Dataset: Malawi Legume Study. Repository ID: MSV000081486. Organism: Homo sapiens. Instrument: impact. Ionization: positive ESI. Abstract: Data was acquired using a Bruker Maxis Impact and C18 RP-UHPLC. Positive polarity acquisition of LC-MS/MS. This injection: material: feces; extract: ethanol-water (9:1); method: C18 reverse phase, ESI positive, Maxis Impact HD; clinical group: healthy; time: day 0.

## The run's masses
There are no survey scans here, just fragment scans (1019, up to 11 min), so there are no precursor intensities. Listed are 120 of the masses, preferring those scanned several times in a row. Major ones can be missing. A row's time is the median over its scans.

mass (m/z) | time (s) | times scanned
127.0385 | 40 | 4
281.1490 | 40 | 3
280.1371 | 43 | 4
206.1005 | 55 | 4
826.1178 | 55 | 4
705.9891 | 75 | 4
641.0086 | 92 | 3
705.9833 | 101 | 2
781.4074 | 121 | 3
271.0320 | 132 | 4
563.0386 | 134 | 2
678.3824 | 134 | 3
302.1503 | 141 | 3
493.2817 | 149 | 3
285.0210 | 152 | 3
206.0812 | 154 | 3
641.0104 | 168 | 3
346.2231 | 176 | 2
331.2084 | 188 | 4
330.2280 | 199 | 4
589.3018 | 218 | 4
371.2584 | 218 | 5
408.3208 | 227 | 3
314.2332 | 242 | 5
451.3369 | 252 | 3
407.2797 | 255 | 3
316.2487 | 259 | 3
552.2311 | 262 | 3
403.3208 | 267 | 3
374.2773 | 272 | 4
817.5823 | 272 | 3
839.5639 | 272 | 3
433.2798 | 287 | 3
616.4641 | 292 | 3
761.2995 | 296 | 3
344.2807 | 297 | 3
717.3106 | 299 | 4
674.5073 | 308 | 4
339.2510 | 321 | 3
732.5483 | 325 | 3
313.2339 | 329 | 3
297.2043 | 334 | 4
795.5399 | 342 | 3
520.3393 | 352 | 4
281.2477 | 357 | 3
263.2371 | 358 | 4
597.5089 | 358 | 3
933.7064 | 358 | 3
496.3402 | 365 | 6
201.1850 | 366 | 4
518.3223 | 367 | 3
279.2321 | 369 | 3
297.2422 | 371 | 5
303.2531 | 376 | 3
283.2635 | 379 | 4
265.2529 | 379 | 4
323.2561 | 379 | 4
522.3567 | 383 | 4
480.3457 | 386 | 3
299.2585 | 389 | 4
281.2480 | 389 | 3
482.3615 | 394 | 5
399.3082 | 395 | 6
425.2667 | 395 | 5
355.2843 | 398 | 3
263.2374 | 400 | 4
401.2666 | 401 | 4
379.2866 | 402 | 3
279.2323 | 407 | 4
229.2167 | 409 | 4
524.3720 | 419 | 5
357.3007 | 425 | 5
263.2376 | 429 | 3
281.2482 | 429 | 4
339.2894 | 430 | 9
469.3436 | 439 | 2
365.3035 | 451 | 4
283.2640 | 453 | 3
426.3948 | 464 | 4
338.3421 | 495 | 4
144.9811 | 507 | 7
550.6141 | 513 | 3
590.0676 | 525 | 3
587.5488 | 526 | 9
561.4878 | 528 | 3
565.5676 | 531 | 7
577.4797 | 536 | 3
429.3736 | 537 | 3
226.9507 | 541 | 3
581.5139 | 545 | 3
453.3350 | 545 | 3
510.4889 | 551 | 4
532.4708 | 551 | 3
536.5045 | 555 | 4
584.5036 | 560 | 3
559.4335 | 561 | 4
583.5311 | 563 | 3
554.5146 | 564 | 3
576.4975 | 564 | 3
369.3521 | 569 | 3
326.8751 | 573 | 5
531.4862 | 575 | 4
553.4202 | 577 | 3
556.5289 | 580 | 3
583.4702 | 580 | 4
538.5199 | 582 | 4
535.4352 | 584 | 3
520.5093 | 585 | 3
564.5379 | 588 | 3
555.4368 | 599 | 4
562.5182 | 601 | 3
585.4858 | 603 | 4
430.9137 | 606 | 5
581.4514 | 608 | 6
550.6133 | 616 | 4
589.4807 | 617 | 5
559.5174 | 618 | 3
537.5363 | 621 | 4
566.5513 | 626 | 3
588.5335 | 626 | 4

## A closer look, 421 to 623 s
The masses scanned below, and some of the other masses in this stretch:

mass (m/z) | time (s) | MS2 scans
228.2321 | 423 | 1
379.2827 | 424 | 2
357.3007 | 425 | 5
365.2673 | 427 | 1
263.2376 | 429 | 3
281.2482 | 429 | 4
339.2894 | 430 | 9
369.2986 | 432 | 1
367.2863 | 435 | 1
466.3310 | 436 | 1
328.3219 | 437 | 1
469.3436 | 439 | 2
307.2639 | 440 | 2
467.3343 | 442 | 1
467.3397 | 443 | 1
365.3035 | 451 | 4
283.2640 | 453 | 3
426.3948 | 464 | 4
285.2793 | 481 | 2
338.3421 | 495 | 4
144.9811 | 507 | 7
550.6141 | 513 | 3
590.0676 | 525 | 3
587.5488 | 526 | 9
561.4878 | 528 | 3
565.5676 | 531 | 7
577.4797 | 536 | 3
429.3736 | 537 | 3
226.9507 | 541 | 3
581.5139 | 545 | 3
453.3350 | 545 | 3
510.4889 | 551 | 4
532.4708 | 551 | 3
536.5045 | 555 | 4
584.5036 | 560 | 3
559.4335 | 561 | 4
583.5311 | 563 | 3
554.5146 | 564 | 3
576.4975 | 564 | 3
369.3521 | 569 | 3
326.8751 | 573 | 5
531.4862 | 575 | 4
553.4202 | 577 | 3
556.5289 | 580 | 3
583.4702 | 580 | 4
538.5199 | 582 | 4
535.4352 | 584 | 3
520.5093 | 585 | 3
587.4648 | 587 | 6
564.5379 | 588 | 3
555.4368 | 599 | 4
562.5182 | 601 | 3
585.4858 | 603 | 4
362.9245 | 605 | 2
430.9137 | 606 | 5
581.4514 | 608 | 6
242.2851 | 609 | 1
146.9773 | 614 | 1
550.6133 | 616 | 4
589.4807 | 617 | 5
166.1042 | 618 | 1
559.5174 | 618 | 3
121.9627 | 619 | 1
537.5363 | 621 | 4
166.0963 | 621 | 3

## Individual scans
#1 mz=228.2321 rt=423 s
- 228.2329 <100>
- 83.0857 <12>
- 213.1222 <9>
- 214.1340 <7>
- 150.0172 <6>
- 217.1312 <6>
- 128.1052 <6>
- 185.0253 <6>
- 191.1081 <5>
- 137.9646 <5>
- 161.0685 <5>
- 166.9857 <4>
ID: Tentative composition C14H30NO+.

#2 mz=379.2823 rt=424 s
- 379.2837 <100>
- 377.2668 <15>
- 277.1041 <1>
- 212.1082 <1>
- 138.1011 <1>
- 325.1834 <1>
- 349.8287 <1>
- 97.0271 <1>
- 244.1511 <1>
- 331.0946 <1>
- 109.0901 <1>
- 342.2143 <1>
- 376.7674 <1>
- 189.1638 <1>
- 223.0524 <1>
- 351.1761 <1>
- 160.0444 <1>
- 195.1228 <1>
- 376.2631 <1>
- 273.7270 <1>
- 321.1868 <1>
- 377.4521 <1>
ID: Tentative composition C23H39O4+. This scan alone may not settle the call.

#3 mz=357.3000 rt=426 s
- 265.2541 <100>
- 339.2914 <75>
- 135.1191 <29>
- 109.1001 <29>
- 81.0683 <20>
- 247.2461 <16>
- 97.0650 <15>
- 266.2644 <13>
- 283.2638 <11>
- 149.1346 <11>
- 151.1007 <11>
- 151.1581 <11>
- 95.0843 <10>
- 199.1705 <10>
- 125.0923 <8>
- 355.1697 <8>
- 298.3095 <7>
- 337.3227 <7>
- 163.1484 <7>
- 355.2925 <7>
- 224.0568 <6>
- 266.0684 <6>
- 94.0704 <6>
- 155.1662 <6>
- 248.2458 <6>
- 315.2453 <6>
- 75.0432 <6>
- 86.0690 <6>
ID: The ion is C21H41O4+.

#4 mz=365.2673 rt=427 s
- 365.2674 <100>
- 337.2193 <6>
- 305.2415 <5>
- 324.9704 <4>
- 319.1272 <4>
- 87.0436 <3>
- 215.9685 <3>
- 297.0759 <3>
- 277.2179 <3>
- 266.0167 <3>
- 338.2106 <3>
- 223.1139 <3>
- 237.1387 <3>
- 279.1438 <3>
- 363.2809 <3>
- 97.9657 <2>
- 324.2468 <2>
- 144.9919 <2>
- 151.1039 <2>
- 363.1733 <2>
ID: Tentative composition C22H37O4+. This scan alone may not settle the call.

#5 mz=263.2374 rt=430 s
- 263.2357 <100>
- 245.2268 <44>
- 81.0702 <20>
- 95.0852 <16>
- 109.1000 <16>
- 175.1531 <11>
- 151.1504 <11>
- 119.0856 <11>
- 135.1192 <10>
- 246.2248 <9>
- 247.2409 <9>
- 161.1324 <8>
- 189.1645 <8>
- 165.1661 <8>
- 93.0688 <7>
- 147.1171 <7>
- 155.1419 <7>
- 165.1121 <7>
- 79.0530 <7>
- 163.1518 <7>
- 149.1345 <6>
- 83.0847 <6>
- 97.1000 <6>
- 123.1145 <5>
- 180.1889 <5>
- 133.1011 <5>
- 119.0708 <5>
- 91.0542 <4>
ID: The ion is C18H31O+. This scan alone may not settle the call.

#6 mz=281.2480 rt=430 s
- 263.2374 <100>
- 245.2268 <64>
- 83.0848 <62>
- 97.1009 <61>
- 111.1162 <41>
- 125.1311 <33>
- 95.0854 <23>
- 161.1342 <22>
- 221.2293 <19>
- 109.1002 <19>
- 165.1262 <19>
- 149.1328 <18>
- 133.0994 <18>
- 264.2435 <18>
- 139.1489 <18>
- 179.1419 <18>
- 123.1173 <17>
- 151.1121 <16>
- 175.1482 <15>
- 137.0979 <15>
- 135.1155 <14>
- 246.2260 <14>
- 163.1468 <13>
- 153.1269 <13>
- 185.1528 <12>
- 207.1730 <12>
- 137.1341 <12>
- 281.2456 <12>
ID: C18H33O2+; most likely C18H32O2 as [M+H]+. No structure assigned. Estimated probability 0.84.
Fragment ions:
- 281.2456 C18H33O2+ (precursor)
- 263.2374 C18H31O+ (H2O lost)
- 245.2268 C18H29+ (2 H2O lost)
- 185.1528 C11H21O2+ (C7H12 lost)
- 153.1269 C10H17O+
- 151.1121 C10H15O+
- 149.1328 C11H17+
- 139.1489 C10H19+
- 123.1173 C9H15+
- 111.1162 C8H15+
- 109.1002 C8H13+
- 97.1009 C7H13+
- 95.0854 C7H11+
- 83.0848 C6H11+

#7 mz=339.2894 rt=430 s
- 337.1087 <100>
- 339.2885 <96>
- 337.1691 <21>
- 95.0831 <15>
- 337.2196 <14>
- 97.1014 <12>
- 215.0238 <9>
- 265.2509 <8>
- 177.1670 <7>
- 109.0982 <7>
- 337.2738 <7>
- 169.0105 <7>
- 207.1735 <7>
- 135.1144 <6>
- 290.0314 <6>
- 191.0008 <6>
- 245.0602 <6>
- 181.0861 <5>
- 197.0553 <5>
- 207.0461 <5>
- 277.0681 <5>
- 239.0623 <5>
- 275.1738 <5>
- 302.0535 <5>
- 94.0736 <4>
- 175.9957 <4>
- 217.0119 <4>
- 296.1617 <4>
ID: Tentative composition C21H39O3+.

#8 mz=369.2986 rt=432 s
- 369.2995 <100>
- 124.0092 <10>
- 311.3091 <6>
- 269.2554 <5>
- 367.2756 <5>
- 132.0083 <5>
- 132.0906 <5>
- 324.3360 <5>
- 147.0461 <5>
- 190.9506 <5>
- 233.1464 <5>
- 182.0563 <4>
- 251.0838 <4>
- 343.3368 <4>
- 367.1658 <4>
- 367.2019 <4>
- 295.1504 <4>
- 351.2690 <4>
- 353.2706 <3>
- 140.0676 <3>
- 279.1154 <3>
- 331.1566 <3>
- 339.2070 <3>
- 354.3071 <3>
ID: Tentative composition C22H41O4+. This scan alone may not settle the call.

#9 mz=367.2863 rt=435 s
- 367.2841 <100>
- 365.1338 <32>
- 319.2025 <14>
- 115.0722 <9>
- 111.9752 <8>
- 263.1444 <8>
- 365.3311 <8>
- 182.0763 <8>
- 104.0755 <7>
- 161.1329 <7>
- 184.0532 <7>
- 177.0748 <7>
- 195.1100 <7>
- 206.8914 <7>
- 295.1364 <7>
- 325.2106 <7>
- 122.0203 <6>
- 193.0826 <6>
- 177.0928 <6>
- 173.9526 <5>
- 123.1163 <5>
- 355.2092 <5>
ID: By mass alone: 161.1329 C12H17+, 123.1163 C9H15+.

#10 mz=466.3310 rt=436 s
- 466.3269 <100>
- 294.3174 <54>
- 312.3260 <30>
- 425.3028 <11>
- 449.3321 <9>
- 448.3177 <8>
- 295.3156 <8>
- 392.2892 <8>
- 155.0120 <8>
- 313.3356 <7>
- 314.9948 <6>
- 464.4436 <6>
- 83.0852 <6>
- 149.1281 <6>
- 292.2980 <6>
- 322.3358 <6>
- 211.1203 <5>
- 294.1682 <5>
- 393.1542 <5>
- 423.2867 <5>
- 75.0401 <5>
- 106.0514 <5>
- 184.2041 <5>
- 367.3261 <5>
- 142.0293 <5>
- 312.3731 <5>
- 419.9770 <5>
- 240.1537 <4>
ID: The ion is C23H49NO6P+. This scan alone may not settle the call.

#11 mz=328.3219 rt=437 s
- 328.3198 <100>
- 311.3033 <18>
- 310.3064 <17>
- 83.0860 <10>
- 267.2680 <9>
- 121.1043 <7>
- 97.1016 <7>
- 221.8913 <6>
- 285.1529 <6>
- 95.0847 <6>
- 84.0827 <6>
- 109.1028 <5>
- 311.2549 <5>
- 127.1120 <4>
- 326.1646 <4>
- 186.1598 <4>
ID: The ion is C20H42NO2+.

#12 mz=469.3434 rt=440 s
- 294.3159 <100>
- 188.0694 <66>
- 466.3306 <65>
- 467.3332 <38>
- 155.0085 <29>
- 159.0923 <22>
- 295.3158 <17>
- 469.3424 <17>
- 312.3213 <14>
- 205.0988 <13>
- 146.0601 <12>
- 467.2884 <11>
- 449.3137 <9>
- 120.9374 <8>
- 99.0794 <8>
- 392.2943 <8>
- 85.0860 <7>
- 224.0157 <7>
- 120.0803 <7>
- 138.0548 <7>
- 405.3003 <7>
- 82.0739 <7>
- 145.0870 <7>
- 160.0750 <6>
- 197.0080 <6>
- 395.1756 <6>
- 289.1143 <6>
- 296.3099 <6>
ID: A weak lead: FA 18:1 amide of tryptophan, C29H44N2O3, [M+H]+.

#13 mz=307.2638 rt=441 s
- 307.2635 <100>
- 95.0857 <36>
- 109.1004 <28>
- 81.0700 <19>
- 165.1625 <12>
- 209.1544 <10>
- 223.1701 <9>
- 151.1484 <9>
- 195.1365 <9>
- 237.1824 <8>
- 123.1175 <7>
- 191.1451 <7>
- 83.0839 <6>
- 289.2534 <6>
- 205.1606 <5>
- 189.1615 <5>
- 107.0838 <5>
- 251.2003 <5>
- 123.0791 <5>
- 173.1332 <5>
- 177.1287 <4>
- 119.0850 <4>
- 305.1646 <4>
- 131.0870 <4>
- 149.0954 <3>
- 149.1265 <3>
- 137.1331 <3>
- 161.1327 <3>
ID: C20H35O2+; most likely C20H34O2 as [M+H]+. No structure assigned. Estimated probability 0.78.
Fragment ions:
- 307.2635 C20H35O2+ (precursor)
- 289.2534 C20H33O+ (H2O lost)
- 251.2003 C16H27O2+ (C4H8 lost)
- 223.1701 C14H23O2+ (C6H12 lost)
- 209.1544 C13H21O2+ (C7H14 lost)
- 161.1327 C12H17+
- 151.1484 C11H19+
- 149.0954 C10H13O+
- 137.1331 C10H17+
- 123.1175 C9H15+
- 119.0850 C9H11+
- 109.1004 C8H13+
- 95.0857 C7H11+
- 81.0700 C6H9+

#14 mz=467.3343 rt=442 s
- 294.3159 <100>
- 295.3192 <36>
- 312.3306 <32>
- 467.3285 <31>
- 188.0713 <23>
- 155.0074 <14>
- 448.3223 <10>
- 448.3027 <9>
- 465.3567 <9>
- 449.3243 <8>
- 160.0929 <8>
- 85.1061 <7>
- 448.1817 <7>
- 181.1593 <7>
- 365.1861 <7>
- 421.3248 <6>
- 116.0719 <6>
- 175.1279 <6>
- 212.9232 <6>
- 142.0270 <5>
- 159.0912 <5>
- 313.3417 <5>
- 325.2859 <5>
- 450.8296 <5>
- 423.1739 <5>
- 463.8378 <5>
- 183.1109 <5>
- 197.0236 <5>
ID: Tentative composition C23H49NO6P+. The selected precursor is its M+1 isotope peak.

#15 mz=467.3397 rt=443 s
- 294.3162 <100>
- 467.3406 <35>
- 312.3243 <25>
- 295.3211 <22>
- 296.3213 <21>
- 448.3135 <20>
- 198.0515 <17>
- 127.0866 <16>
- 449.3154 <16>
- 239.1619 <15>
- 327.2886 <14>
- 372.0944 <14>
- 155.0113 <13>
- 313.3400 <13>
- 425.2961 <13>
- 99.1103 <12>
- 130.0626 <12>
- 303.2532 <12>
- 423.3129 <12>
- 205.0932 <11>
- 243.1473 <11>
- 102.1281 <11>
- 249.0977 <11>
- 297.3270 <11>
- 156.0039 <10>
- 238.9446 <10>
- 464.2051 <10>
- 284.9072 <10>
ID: By mass alone: 102.1281 C6H16N+.

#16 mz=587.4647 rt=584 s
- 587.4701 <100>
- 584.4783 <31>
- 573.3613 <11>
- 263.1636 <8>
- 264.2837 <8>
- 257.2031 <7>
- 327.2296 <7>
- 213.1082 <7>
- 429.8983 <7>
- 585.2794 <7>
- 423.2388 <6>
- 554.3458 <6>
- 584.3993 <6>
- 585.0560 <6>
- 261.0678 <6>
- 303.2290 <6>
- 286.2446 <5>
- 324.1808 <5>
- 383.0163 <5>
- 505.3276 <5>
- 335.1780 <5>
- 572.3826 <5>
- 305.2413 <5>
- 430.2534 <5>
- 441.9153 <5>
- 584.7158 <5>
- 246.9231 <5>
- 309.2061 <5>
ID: Tentative composition C37H63O5+. This scan alone may not settle the call.

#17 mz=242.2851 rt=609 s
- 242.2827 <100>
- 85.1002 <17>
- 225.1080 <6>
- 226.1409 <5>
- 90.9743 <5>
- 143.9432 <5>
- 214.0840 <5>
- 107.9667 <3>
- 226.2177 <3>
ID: The ion is C16H36N+. This scan alone may not settle the call.

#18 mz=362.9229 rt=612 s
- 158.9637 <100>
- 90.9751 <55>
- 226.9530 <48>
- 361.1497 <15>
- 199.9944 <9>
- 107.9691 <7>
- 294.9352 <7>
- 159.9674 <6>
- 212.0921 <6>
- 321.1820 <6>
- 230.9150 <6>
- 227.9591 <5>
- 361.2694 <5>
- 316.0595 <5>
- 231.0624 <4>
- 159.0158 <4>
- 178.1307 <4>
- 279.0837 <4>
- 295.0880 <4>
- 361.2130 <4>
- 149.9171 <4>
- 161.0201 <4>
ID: Likely salt cluster ion. Estimated probability 0.80.

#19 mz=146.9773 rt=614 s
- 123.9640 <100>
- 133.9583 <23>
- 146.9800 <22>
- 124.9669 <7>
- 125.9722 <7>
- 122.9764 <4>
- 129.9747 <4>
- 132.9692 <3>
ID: Likely inorganic or metal-containing ion. This scan alone may not settle the call. Estimated probability 0.74.

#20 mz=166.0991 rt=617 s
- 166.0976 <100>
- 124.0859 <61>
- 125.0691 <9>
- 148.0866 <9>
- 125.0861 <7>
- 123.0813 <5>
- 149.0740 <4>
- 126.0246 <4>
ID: By mass alone: 148.0866 C8H10N3+, 123.0813 C8H11O+.

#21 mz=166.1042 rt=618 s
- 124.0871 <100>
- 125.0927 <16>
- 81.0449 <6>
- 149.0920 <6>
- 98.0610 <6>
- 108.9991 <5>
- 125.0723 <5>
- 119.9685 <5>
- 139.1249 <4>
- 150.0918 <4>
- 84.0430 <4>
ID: No annotation.

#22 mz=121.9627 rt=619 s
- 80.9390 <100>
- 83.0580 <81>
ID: Likely inorganic or metal-containing ion. This scan alone may not settle the call. Estimated probability 0.67.

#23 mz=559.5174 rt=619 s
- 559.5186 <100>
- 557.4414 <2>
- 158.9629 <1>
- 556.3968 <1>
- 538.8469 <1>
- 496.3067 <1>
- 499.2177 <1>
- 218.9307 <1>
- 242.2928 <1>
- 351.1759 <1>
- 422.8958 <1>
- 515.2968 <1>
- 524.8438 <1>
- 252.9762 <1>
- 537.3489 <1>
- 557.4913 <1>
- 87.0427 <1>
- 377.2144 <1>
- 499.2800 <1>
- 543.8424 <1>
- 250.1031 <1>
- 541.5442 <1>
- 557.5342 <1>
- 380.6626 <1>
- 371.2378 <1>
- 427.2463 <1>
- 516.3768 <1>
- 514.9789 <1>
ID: Tentative composition C34H68N2NaO2+. This ion alone may not settle the call.

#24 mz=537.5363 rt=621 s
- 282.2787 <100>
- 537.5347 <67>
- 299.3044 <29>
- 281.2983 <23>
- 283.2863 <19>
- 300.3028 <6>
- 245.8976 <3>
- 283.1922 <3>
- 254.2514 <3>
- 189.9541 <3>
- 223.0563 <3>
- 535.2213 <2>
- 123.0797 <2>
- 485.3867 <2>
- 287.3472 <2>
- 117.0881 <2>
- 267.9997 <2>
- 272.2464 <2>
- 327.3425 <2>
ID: [M+H]+ of C34H68N2O2; a weak lead is N-[2-(hexadecanoylamino)ethyl]hexadecanamide, CCCCCCCCCCCCCCCC(=O)NCCNC(=O)CCCCCCCCCCCCCCC or something close to it. Estimated probability 0.65.
Fragment ions:
- 537.5347 C34H69N2O2+ (precursor)
- 299.3044 C18H39N2O+
- 282.2787 C18H36NO+

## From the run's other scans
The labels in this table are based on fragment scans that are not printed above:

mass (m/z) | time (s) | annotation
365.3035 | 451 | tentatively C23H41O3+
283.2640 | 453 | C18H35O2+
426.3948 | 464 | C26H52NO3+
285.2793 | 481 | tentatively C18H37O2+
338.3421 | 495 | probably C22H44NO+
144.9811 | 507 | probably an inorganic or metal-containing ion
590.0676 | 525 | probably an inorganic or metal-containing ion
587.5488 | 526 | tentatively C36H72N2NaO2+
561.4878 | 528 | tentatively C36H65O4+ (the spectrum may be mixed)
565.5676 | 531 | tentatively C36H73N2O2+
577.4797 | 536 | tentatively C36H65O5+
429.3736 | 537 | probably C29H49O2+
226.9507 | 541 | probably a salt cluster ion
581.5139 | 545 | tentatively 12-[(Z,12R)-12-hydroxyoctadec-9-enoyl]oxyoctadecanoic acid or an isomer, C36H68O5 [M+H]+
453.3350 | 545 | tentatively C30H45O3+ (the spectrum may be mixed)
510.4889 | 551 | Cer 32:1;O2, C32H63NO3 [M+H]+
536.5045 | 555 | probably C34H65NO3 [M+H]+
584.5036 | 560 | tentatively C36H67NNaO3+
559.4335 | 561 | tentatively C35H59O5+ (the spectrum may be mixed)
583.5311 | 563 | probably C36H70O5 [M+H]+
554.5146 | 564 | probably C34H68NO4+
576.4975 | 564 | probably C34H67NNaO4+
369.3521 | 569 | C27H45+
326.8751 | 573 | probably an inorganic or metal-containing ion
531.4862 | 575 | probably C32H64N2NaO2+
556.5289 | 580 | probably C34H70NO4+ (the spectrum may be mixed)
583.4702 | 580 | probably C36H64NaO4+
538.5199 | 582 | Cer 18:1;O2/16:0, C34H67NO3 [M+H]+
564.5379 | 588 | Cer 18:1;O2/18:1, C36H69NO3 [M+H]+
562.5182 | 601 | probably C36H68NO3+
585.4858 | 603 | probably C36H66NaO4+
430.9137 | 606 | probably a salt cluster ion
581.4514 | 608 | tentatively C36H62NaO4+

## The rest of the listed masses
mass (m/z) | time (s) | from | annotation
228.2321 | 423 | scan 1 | tentatively C14H30NO+
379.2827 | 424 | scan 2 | tentatively C23H39O4+
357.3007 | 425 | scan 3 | probably C21H41O4+
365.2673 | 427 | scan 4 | tentatively C22H37O4+
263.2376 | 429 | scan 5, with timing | probably [M+H-H2O]+ of the molecule that gives 281.2482 (C18H32O2)
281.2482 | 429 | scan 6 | probably C18H32O2 [M+H]+
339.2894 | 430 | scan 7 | tentatively C21H39O3+
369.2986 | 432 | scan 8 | tentatively C22H41O4+
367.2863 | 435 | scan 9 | not assigned
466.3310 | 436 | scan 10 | probably C23H49NO6P+
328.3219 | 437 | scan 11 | probably C20H42NO2+
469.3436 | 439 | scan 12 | tentatively FA 18:1 amide of tryptophan, C29H44N2O3 [M+H]+
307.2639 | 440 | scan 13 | probably C20H34O2 [M+H]+
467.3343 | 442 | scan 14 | perhaps an isotope peak of C23H49NO6P+
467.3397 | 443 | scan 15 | not assigned
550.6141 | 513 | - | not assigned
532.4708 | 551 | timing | probably [M+Na]+ of the molecule that gives 510.4889 (Cer 32:1;O2)
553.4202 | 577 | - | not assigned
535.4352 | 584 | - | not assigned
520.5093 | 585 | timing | probably [M+H-H2O]+ of the molecule that gives 538.5199 (Cer 18:1;O2/16:0)
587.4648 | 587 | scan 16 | tentatively C37H63O5+
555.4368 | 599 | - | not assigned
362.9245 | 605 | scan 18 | probably a salt cluster ion
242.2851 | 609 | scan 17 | probably C16H36N+
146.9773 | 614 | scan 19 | probably an inorganic or metal-containing ion
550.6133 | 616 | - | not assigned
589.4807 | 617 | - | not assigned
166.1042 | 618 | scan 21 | not assigned
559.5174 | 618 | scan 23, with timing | probably [M+Na]+ of the molecule that gives 537.5363 (tentatively N-[2-(hexadecanoylamino)ethyl]hexadecanamide or an isomer), usually a lab contaminant
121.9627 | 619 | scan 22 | probably an inorganic or metal-containing ion
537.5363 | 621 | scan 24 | tentatively N-[2-(hexadecanoylamino)ethyl]hexadecanamide or an isomer, C34H68N2O2 [M+H]+, usually a lab contaminant
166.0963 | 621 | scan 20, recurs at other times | not assigned (perhaps background, or a peak's tail)

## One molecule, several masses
- At 429 s, 2 masses probably come from one molecule, C18H32O2: 281.2482 [M+H]+ and 263.2376 [M+H-H2O]+.
- At 551 s, 2 masses probably come from one molecule, Cer 32:1;O2 (C32H63NO3): 510.4889 [M+H]+ and 532.4708 [M+Na]+.
- At 582 s, 2 masses probably come from one molecule, Cer 18:1;O2/16:0 (C34H67NO3): 538.5199 [M+H]+ and 520.5093 [M+H-H2O]+.
- At 621 s, 2 masses probably come from one molecule, tentatively N-[2-(hexadecanoylamino)ethyl]hexadecanamide or an isomer (C34H68N2O2), usually a lab contaminant: 537.5363 [M+H]+ and 559.5174 [M+Na]+.